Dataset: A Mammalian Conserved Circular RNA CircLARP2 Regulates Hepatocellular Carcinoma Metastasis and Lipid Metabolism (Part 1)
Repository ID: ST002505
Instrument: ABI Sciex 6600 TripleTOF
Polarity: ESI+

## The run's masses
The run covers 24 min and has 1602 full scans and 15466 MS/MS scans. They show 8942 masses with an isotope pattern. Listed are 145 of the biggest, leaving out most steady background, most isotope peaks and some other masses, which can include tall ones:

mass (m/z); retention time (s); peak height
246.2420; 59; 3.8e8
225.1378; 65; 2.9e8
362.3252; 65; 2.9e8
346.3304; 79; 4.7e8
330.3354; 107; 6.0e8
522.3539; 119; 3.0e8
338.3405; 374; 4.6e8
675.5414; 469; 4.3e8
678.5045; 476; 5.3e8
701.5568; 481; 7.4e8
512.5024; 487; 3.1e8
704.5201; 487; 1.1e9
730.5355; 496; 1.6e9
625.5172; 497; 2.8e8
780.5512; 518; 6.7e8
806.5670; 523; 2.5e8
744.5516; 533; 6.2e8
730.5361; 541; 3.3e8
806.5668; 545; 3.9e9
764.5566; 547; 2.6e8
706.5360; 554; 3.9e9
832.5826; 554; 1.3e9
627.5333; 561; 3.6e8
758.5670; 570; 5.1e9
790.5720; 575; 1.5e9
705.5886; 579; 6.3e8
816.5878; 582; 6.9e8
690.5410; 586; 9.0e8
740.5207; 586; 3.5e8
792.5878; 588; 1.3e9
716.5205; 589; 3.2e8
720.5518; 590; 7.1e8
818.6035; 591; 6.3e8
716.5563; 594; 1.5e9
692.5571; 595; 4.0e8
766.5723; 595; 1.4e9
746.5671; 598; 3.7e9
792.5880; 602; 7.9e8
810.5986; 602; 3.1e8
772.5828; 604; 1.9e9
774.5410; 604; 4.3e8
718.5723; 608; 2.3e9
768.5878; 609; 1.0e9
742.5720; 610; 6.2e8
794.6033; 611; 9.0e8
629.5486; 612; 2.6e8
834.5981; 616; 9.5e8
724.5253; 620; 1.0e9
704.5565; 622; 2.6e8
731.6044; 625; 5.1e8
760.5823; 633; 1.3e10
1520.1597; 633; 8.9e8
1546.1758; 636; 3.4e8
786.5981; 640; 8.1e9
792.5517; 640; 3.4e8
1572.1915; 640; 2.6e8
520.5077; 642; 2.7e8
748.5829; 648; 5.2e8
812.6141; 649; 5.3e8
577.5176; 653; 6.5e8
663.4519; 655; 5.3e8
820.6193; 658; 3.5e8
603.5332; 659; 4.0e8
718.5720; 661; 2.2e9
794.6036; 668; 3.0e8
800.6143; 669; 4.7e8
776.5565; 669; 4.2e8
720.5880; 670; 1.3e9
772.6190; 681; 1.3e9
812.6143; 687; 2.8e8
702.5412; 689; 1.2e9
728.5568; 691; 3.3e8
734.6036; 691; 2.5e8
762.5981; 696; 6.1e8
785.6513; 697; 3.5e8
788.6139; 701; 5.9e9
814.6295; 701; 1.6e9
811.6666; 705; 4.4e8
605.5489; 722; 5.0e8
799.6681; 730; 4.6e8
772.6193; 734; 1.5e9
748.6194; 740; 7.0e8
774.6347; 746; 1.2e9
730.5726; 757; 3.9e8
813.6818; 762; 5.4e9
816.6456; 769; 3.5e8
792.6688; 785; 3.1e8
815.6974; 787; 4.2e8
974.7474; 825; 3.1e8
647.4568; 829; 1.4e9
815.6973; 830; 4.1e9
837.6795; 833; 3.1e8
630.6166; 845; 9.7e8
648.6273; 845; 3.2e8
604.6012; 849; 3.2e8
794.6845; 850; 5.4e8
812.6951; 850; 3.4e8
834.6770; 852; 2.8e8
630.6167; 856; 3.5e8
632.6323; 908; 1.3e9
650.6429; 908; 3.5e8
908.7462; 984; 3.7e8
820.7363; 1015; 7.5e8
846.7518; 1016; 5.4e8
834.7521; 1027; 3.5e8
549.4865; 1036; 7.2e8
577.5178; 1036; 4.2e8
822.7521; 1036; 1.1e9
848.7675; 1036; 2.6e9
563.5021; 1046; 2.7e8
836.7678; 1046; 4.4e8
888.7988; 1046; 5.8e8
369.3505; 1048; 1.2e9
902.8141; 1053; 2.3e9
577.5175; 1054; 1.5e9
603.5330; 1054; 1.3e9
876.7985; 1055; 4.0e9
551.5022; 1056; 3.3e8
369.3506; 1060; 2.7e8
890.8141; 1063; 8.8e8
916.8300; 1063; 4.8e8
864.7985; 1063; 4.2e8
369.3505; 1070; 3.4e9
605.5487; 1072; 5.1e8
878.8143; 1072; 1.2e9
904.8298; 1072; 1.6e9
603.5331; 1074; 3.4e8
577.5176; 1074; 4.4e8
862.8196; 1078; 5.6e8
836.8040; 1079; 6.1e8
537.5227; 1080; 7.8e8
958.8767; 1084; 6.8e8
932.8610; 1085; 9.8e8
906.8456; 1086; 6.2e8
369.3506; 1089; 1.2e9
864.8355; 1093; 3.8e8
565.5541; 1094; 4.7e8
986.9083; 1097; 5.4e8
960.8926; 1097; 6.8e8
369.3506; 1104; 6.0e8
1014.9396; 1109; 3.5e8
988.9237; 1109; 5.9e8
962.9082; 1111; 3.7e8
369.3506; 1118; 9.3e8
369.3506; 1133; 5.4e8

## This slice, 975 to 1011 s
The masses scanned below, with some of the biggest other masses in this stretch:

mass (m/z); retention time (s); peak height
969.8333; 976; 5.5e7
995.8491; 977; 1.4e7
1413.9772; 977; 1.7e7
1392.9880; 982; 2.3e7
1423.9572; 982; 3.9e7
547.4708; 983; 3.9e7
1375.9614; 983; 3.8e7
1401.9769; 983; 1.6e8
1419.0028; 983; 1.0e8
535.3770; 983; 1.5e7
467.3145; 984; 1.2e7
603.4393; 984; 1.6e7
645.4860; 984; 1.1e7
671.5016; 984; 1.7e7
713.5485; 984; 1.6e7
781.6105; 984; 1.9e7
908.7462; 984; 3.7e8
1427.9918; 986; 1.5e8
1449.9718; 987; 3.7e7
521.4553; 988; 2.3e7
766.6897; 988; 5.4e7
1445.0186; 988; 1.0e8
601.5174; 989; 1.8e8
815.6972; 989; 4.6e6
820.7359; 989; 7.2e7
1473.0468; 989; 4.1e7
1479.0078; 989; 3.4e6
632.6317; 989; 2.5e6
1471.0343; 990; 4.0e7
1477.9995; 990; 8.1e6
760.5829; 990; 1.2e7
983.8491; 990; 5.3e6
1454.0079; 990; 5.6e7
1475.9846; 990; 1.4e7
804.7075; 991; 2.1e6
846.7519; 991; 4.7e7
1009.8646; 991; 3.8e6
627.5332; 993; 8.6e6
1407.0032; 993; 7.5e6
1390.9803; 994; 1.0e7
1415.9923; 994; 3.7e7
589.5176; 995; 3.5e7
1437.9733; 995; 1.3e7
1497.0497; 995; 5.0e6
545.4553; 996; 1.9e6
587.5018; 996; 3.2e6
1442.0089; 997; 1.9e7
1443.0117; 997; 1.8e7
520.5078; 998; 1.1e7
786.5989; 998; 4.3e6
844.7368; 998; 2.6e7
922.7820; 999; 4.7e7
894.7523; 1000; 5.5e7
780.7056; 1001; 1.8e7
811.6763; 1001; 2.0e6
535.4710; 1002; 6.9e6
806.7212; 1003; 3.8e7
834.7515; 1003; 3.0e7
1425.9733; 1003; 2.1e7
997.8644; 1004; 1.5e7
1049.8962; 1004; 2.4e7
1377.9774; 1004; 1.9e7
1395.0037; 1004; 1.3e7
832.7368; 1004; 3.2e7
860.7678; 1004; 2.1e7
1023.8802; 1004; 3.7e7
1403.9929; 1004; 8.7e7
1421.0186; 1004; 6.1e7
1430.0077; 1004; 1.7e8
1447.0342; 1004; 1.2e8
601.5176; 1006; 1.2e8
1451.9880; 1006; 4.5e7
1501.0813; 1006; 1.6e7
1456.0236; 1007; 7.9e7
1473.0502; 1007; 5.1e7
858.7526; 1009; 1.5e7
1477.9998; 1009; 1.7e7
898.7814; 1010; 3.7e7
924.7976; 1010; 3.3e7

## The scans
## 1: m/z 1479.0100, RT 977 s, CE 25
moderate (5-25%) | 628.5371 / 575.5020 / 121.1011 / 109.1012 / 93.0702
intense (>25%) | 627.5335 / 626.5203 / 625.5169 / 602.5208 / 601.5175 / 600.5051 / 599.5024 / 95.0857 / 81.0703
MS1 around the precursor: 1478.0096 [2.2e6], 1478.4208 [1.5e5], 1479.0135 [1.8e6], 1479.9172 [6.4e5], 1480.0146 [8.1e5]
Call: Ion formula probably C81H148NaO17P2+. What was isolated is the M+1 isotope of that ion.

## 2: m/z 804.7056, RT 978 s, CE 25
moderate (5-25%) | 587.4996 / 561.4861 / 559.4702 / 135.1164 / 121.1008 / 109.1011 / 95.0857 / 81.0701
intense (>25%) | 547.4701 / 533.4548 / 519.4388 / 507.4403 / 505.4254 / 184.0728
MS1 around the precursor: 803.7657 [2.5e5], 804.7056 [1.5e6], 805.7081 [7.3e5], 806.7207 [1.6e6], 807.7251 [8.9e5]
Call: triacylglycerol; TG 47:3; C50H90O6; [M+NH4]+.
Peak assignments: 81.0701 C6H9+ | 95.0857 C7H11+ | 109.1011 C8H13+ | 121.1008 C9H13+ | 135.1164 C10H15+ | 505.4254 C32H57O4+ | 507.4403 C32H59O4+

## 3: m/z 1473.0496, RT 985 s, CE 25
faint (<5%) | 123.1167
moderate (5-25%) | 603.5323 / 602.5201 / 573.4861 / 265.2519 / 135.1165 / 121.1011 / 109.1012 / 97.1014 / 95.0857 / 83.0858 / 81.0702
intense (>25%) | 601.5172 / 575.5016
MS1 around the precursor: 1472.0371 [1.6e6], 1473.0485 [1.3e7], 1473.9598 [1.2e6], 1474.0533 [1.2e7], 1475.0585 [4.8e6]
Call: Ion formula probably C81H152NO17P2+. Another ion of the same compound would help confirm this. Some main peaks are unassigned, so the spectrum may be mixed.

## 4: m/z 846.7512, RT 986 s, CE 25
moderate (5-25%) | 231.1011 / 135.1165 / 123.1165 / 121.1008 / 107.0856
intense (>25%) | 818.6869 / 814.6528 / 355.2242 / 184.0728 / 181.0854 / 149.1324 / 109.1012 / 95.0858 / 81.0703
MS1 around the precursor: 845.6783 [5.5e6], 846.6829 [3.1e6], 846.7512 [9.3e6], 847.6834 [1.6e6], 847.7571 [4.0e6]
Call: Small ions: 149.1324 C11H17+, 135.1165 C10H15+, 123.1165 C9H15+, 121.1008 C9H13+, 109.1012 C8H13+, 107.0856 C8H11+, 95.0858 C7H11+, 81.0703 C6H9+.

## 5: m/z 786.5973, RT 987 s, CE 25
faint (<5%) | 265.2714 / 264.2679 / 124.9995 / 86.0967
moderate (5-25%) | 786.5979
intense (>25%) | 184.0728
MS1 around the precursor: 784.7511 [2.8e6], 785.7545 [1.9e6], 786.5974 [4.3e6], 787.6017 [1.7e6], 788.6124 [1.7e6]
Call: Fragments are those of a phosphatidylcholine. Mass fits PC 36:2, C44H84NO8P, as [M+H]+. Only the total of carbons and double bonds is known.
Peak assignments: 184.0728 C5H15NO4P+ | 786.5979 C44H85NO8P+ precursor

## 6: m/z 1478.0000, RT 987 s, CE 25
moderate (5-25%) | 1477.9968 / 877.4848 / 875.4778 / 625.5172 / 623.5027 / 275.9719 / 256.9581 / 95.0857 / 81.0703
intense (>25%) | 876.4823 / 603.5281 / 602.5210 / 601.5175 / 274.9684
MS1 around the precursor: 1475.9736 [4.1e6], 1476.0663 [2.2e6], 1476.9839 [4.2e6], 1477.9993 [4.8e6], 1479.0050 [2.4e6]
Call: Tentatively the lipid CL 72:5 (C81H148O17P2, [M+Na]+). Some main peaks are unassigned, so the spectrum may be mixed.

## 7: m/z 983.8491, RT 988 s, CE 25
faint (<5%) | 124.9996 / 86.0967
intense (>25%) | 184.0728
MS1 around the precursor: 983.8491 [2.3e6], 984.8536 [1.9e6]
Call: Tentatively CCCCCCCCCCCC=CC(OC(=O)CCCCCCCCCCCCCCCC)C(COP(=O)([O-])OCC[N+](C)(C)C)NC(=O)CCCCCCCCCCCCCCCCCCC or a related isomer (C58H115N2O7P, [M+H]+). Estimated probability 0.51.
Peak assignments: 86.0967 C5H12N+ | 184.0728 C5H15NO4P+

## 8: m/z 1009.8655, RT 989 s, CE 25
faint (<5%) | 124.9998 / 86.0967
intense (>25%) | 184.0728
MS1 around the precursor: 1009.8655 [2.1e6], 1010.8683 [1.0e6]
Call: Ion formula probably C60H118N2O7P+. Estimated probability 0.83.
Peak assignments: 86.0967 C5H12N+ | 184.0728 C5H15NO4P+

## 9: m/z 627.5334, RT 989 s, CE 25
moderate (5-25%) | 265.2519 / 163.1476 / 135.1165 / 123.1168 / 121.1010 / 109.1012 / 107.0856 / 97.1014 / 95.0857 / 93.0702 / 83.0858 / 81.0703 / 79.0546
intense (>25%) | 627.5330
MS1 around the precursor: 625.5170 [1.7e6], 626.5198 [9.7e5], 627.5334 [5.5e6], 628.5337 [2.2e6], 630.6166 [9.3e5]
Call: Likely formula C41H72O5 ([M+H-H2O]+, ion C41H71O4+). Estimated probability 0.96.
Peak assignments: 79.0546 C6H7+ | 81.0703 C6H9+ | 83.0858 C6H11+ | 93.0702 C7H9+ | 95.0857 C7H11+ | 97.1014 C7H13+ | 107.0856 C8H11+ | 109.1012 C8H13+ | 121.1010 C9H13+ | 123.1168 C9H15+ | 135.1165 C10H15+ | 163.1476 C12H19+ | 265.2519 C18H33O+ | 627.5330 C41H71O4+ precursor

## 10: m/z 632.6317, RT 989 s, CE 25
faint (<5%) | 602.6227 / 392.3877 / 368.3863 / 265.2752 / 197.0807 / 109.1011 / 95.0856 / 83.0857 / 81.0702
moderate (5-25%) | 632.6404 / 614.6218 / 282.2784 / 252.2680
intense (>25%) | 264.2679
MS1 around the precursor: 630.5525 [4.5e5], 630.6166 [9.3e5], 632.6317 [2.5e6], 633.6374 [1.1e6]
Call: Cer 18:1;O2/24:0, C42H83NO3, [M+H-H2O]+; ceramide by its class-specific fragments.
Peak assignments: 252.2680 C17H34N+ | 264.2679 C18H34N+ | 282.2784 C18H36NO+ | 614.6218 C42H80NO+ | 632.6404 C42H82NO2+ precursor

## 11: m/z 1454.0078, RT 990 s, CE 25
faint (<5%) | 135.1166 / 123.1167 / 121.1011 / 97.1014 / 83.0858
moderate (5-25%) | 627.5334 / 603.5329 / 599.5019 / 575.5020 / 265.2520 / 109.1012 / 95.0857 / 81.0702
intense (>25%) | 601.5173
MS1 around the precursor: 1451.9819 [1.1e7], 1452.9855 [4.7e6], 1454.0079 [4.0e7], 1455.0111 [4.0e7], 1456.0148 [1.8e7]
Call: The ion is C81H147O17P2+. Some main peaks are unassigned, so the spectrum may be mixed.

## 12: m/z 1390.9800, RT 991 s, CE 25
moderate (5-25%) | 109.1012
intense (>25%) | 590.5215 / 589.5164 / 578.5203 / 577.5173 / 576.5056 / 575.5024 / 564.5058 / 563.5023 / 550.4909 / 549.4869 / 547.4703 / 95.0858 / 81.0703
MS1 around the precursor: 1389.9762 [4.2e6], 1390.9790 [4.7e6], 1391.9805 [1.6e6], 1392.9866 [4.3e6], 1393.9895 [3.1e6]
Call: Small ions: 109.1012 C8H13+, 95.0858 C7H11+, 81.0703 C6H9+.

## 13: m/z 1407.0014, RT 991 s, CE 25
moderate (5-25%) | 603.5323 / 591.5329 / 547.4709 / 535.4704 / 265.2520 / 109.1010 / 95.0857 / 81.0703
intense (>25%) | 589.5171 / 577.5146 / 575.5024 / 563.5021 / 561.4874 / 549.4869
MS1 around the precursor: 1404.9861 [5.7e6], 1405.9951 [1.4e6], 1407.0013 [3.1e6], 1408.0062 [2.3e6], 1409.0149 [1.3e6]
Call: Small ions: 109.1010 C8H13+, 95.0857 C7H11+, 81.0703 C6H9+.

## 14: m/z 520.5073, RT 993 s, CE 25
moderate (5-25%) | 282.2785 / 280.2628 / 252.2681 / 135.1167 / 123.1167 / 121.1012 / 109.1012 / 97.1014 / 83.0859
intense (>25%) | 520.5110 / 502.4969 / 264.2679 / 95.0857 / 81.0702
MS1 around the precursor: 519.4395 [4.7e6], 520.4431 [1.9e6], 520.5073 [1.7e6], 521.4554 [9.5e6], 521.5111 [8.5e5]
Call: Likely formula C34H67NO3 ([M+H-H2O]+, ion C34H66NO2+). Estimated probability 0.93.
Peak assignments: 81.0702 C6H9+ | 83.0859 C6H11+ | 95.0857 C7H11+ | 97.1014 C7H13+ | 109.1012 C8H13+ | 121.1012 C9H13+ | 123.1167 C9H15+ | 135.1167 C10H15+ | 252.2681 C17H34N+ | 264.2679 C18H34N+ | 280.2628 C18H34NO+ | 282.2785 C18H36NO+ | 502.4969 C34H64NO+ | 520.5110 C34H66NO2+ precursor

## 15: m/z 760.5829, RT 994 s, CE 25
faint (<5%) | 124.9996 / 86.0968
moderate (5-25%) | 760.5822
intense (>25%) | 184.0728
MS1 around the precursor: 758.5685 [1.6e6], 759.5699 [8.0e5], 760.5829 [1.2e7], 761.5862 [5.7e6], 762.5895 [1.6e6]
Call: Likely formula C42H82NO8P ([M+H]+, ion C42H83NO8P+). Estimated probability 0.94.
Peak assignments: 184.0728 C5H15NO4P+ | 760.5822 C42H83NO8P+ precursor

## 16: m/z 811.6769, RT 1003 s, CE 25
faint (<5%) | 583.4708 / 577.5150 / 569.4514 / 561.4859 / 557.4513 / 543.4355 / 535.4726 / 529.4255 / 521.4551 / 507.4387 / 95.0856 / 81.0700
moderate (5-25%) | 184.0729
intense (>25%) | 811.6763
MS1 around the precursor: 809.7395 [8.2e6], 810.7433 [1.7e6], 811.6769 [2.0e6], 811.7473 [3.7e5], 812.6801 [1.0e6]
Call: Small ions: 95.0856 C7H11+, 81.0700 C6H9+.

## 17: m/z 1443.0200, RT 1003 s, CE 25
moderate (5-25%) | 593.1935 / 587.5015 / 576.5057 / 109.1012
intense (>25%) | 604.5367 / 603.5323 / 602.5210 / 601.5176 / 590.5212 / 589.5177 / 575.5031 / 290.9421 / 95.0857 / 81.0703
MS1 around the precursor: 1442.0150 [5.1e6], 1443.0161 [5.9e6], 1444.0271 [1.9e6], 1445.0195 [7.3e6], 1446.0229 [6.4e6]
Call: Small ions: 109.1012 C8H13+, 95.0857 C7H11+, 81.0703 C6H9+.

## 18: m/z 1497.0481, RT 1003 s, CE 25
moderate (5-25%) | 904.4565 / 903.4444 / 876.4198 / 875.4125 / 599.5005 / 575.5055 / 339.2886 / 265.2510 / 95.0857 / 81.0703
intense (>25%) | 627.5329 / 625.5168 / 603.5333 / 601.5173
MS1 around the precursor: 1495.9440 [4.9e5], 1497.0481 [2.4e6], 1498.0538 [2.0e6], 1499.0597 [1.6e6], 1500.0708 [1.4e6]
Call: Ion formula probably C81H153NNaO17P2+. Another ion of the same compound would help confirm this. Some main peaks are unassigned, so the spectrum may be mixed.

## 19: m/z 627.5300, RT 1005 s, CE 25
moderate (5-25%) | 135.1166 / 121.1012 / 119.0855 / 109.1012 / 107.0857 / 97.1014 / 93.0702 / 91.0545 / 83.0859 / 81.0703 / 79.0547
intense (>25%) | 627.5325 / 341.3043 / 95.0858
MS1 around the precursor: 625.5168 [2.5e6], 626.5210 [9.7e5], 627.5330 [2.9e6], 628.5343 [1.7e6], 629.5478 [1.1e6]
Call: Likely formula C41H72O5 ([M+H-H2O]+, ion C41H71O4+). Estimated probability 0.92.
Peak assignments: 79.0547 C6H7+ | 81.0703 C6H9+ | 83.0859 C6H11+ | 91.0545 C7H7+ | 93.0702 C7H9+ | 95.0858 C7H11+ | 97.1014 C7H13+ | 107.0857 C8H11+ | 109.1012 C8H13+ | 119.0855 C9H11+ | 121.1012 C9H13+ | 135.1166 C10H15+ | 341.3043 C21H41O3+ | 627.5325 C41H71O4+ precursor

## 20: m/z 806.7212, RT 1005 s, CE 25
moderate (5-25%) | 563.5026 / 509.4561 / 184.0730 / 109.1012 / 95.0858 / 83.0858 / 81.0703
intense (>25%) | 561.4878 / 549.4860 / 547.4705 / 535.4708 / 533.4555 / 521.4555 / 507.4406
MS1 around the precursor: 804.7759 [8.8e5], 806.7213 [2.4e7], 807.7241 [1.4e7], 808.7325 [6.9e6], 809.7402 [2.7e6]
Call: Level 3: TG 47:2 | C50H92O6 | [M+NH4]+.
Peak assignments: 81.0703 C6H9+ | 83.0858 C6H11+ | 95.0858 C7H11+ | 109.1012 C8H13+ | 507.4406 C32H59O4+ | 509.4561 C32H61O4+ | 521.4555 C33H61O4+ | 533.4555 C34H61O4+ | 535.4708 C34H63O4+ | 561.4878 C36H65O4+ | 563.5026 C36H67O4+

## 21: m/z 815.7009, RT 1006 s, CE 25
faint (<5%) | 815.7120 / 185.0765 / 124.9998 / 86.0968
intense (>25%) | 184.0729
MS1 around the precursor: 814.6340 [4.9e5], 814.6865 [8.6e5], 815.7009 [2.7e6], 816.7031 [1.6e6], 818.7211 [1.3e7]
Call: Lipid SM 42:1;O2 (C47H95N2O6P, [M+H]+); chains and positions are not fixed. Estimated probability 0.92.
Peak assignments: 184.0729 C5H15NO4P+

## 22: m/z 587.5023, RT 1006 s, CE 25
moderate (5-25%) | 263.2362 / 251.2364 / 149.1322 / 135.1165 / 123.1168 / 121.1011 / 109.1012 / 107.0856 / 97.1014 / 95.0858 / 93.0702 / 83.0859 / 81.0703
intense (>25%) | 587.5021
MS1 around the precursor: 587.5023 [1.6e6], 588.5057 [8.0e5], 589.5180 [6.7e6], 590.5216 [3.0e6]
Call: The ion is C38H67O4+. Estimated probability 0.99. Class: Glycerolipids.
Peak assignments: 81.0703 C6H9+ | 83.0859 C6H11+ | 93.0702 C7H9+ | 95.0858 C7H11+ | 97.1014 C7H13+ | 107.0856 C8H11+ | 109.1012 C8H13+ | 121.1011 C9H13+ | 123.1168 C9H15+ | 135.1165 C10H15+ | 149.1322 C11H17+ | 251.2364 C17H31O+ | 263.2362 C18H31O+ | 587.5021 C38H67O4+ precursor

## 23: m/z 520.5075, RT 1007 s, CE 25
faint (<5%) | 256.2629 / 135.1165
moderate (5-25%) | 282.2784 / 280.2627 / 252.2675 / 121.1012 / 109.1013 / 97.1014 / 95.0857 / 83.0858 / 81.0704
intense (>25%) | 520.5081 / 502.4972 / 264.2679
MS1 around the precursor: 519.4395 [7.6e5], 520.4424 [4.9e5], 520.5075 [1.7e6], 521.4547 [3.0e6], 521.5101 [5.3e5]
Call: Lipid: Cer 18:1;O2/16:0 (C34H67NO3, [M+H-H2O]+).
Peak assignments: 81.0704 C6H9+ | 83.0858 C6H11+ | 95.0857 C7H11+ | 97.1014 C7H13+ | 109.1013 C8H13+ | 121.1012 C9H13+ | 135.1165 C10H15+ | 256.2629 C16H34NO+ | 264.2679 C18H34N+ | 280.2627 C18H34NO+ | 282.2784 C18H36NO+ | 502.4972 C34H64NO+ | 520.5081 C34H66NO2+ precursor

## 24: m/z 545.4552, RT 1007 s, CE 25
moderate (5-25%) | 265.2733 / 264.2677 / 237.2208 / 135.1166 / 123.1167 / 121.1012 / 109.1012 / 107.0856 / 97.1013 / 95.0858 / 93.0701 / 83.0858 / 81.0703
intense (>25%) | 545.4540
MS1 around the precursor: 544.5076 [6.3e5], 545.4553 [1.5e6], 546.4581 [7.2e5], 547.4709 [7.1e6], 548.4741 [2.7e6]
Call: Likely formula C35H62O5 ([M+H-H2O]+, ion C35H61O4+). Estimated probability 0.84. Class: Glycerolipids.
Peak assignments: 81.0703 C6H9+ | 83.0858 C6H11+ | 93.0701 C7H9+ | 95.0858 C7H11+ | 97.1013 C7H13+ | 107.0856 C8H11+ | 109.1012 C8H13+ | 121.1012 C9H13+ | 123.1167 C9H15+ | 135.1166 C10H15+ | 237.2208 C16H29O+ | 545.4540 C35H61O4+ precursor

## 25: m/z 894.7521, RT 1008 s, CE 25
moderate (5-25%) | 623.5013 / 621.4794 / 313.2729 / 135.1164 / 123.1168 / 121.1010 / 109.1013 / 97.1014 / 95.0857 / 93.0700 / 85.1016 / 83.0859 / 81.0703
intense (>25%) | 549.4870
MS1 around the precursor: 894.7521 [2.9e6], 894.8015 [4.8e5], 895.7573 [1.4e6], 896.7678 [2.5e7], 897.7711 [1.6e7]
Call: Likely formula C57H96O6 ([M+NH4]+, ion C57H100NO6+). Estimated probability 0.98.
Peak assignments: 81.0703 C6H9+ | 83.0859 C6H11+ | 85.1016 C6H13+ | 93.0700 C7H9+ | 95.0857 C7H11+ | 97.1014 C7H13+ | 109.1013 C8H13+ | 121.1010 C9H13+ | 123.1168 C9H15+ | 135.1164 C10H15+ | 313.2729 C19H37O3+ | 549.4870 C35H65O4+

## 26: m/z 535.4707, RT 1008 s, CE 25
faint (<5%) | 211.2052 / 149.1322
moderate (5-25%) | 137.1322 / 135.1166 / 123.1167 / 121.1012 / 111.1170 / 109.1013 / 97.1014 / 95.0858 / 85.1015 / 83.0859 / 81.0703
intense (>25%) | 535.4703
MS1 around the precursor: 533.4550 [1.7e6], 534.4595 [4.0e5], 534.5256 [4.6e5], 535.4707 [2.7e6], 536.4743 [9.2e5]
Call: Elutes with scan 20, whose fragments include this mass, so it may be a piece formed before the scan. Going by this scan only: The ion is C34H63O4+. Estimated probability 0.99.
Peak assignments: 81.0703 C6H9+ | 83.0859 C6H11+ | 85.1015 C6H13+ | 95.0858 C7H11+ | 97.1014 C7H13+ | 109.1013 C8H13+ | 111.1170 C8H15+ | 121.1012 C9H13+ | 123.1167 C9H15+ | 135.1166 C10H15+ | 137.1322 C10H17+ | 149.1322 C11H17+ | 211.2052 C14H27O+ | 535.4703 C34H63O4+ precursor

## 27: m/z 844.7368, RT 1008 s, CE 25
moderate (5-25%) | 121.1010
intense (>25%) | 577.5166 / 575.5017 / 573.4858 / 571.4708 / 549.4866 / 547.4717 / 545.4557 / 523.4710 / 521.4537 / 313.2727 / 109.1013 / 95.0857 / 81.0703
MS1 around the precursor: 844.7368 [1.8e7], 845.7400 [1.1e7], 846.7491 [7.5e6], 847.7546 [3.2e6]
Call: Lipid: TG 50:4 (C53H94O6, [M+NH4]+).
Peak assignments: 81.0703 C6H9+ | 95.0857 C7H11+ | 109.1013 C8H13+ | 121.1010 C9H13+ | 523.4710 C33H63O4+ | 545.4557 C35H61O4+ | 547.4717 C35H63O4+ | 549.4866 C35H65O4+ | 571.4708 C37H63O4+

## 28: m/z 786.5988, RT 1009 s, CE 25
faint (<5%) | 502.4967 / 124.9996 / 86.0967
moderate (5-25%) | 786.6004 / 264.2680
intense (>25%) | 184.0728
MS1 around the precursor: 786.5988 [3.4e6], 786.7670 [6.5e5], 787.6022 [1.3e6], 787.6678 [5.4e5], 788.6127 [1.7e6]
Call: Fragments are those of a phosphatidylcholine. Mass fits PC 36:2, C44H84NO8P, as [M+H]+.
Peak assignments: 184.0728 C5H15NO4P+ | 264.2680 C18H34N+ | 786.6004 C44H85NO8P+ precursor

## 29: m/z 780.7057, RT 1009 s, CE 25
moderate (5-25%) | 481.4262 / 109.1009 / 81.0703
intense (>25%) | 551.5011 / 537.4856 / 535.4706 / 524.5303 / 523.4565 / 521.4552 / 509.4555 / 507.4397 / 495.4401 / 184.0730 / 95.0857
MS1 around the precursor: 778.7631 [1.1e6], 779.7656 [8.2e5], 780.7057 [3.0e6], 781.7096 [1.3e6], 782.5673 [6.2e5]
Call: triacylglycerol; TG 45:1; C48H90O6; [M+NH4]+.
Peak assignments: 81.0703 C6H9+ | 95.0857 C7H11+ | 109.1009 C8H13+ | 481.4262 C30H57O4+ | 495.4401 C31H59O4+ | 507.4397 C32H59O4+ | 509.4555 C32H61O4+ | 521.4552 C33H61O4+ | 535.4706 C34H63O4+

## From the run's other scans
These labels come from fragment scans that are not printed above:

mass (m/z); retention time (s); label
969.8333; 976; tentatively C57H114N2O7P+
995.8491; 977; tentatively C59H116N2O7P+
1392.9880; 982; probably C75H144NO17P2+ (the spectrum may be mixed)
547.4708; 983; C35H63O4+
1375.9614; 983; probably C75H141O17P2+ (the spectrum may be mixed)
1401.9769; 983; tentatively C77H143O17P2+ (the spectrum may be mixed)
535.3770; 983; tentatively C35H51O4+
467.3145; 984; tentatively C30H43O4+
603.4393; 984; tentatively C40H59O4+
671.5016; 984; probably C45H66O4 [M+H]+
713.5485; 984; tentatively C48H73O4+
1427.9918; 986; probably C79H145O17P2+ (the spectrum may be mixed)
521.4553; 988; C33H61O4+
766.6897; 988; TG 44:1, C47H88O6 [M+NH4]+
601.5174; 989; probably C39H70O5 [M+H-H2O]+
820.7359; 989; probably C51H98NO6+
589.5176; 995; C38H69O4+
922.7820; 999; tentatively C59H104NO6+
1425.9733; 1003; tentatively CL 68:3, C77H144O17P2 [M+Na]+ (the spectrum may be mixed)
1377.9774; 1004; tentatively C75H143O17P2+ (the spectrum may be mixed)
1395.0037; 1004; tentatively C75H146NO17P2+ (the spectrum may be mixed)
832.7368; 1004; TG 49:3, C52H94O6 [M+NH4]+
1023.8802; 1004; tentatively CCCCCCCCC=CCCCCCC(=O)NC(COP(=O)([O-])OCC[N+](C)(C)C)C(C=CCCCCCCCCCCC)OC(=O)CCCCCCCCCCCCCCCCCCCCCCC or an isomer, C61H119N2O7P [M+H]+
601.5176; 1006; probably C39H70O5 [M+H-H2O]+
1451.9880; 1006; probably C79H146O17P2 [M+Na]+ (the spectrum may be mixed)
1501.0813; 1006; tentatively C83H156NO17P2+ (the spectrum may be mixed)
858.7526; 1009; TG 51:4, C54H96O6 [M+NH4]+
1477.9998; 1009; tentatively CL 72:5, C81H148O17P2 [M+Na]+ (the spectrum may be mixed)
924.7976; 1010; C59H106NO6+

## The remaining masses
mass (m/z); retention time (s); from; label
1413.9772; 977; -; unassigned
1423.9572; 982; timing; probably [M+Na]+ of the molecule that gives 1401.9769 (tentatively C77H142O17P2)
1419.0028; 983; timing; probably [M+NH4]+ of the molecule that gives 1401.9769 (tentatively C77H142O17P2)
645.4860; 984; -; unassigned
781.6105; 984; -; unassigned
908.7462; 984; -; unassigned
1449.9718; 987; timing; probably [M+Na]+ of the molecule that gives 1427.9918 (C79H144O17P2)
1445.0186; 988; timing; probably [M+NH4]+ of the molecule that gives 1427.9918 (C79H144O17P2)
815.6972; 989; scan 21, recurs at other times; SM 42:1;O2, C47H95N2O6P [M+H]+ (perhaps background, or a peak's tail)
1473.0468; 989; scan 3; tentatively C81H152NO17P2+ (the spectrum may be mixed)
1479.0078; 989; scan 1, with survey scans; probably an isotope peak of 1475.9846
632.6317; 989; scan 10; Cer 18:1;O2/24:0, C42H83NO3 [M+H-H2O]+
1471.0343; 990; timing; probably [M+NH4]+ of the molecule that gives 1454.0079 (C81H146O17P2)
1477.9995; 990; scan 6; tentatively CL 72:5, C81H148O17P2 [M+Na]+ (the spectrum may be mixed)
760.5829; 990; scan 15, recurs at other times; probably C42H82NO8P [M+H]+ (perhaps background, or a peak's tail)
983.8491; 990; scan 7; tentatively CCCCCCCCCCCC=CC(OC(=O)CCCCCCCCCCCCCCCC)C(COP(=O)([O-])OCC[N+](C)(C)C)NC(=O)CCCCCCCCCCCCCCCCCCC or an isomer, C58H115N2O7P [M+H]+
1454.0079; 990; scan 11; probably C81H147O17P2+ (the spectrum may be mixed), which with 1475.9846 and 1471.0343 fits [M+H]+ of C81H146O17P2
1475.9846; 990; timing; probably [M+Na]+ of the molecule that gives 1454.0079 (C81H146O17P2)
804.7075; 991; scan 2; TG 47:3, C50H90O6 [M+NH4]+
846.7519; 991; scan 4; unassigned
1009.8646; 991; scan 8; tentatively C60H118N2O7P+
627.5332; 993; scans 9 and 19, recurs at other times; probably C41H72O5 [M+H-H2O]+ (perhaps background, or a peak's tail)
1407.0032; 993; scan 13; unassigned
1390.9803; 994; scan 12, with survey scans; probably an isotope peak of 1389.9772
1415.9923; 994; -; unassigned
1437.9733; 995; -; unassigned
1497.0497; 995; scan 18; tentatively C81H153NNaO17P2+ (the spectrum may be mixed)
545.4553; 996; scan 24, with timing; C35H61O4+, probably an in-source fragment of the molecule that gives 844.7368 (TG 50:4)
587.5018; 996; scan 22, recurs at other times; C38H67O4+ (perhaps background, or a peak's tail)
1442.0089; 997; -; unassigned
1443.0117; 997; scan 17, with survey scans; probably an isotope peak of 1442.0089
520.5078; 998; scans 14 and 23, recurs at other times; Cer 18:1;O2/16:0, C34H67NO3 [M+H-H2O]+ (perhaps background, or a peak's tail)
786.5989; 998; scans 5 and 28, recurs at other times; PC 36:2, C44H84NO8P [M+H]+ (perhaps background, or a peak's tail)
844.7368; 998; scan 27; TG 50:4, C53H94O6 [M+NH4]+
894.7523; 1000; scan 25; probably C57H96O6 [M+NH4]+
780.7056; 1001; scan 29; TG 45:1, C48H90O6 [M+NH4]+
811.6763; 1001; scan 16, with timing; probably [M+Na]+ of the molecule that gives 806.7212 (TG 47:2)
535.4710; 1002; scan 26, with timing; C34H63O4+, probably an in-source fragment of the molecule that gives 806.7212 (TG 47:2)
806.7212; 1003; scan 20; TG 47:2, C50H92O6 [M+NH4]+
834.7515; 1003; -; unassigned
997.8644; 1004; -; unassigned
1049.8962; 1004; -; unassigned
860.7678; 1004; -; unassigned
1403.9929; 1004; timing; probably [M+H]+ of the molecule that gives 1425.9733 (tentatively CL 68:3)
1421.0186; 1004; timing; probably [M+NH4]+ of the molecule that gives 1425.9733 (tentatively CL 68:3)
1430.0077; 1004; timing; probably [M+H]+ of the molecule that gives 1451.9880 (C79H146O17P2)
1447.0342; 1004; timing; probably [M+NH4]+ of the molecule that gives 1451.9880 (C79H146O17P2)
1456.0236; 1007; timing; probably [M+H]+ of the molecule that gives 1477.9998 (tentatively CL 72:5)
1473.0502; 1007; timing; probably [M+NH4]+ of the molecule that gives 1477.9998 (tentatively CL 72:5)
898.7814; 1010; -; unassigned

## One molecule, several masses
- At 983 s, 3 masses probably come from one molecule, C77H142O17P2: 1401.9769 [M+H]+, 1423.9572 [M+Na]+ and 1419.0028 [M+NH4]+.
- At 986 s, 3 masses probably come from one molecule, C79H144O17P2: 1427.9918 [M+H]+, 1449.9718 [M+Na]+ and 1445.0186 [M+NH4]+.
- At 990 s, 3 masses probably come from one molecule, C81H146O17P2: 1454.0079 [M+H]+, 1475.9846 [M+Na]+ and 1471.0343 [M+NH4]+.
- At 998 s, 2 masses probably come from one molecule, TG 50:4 (C53H94O6): 844.7368 [M+NH4]+ and 545.4553 fragment.
- At 1003 s, 3 masses probably come from one molecule, TG 47:2 (C50H92O6): 806.7212 [M+NH4]+, 811.6763 [M+Na]+ and 535.4710 fragment.
- At 1003 s, 3 masses probably come from one molecule, tentatively CL 68:3 (C77H144O17P2): 1425.9733 [M+Na]+, 1403.9929 [M+H]+ and 1421.0186 [M+NH4]+.
- At 1006 s, 3 masses probably come from one molecule, C79H146O17P2: 1451.9880 [M+Na]+, 1430.0077 [M+H]+ and 1447.0342 [M+NH4]+.
- At 1009 s, 3 masses probably come from one molecule, tentatively CL 72:5 (C81H148O17P2): 1477.9998 [M+Na]+, 1456.0236 [M+H]+ and 1473.0502 [M+NH4]+.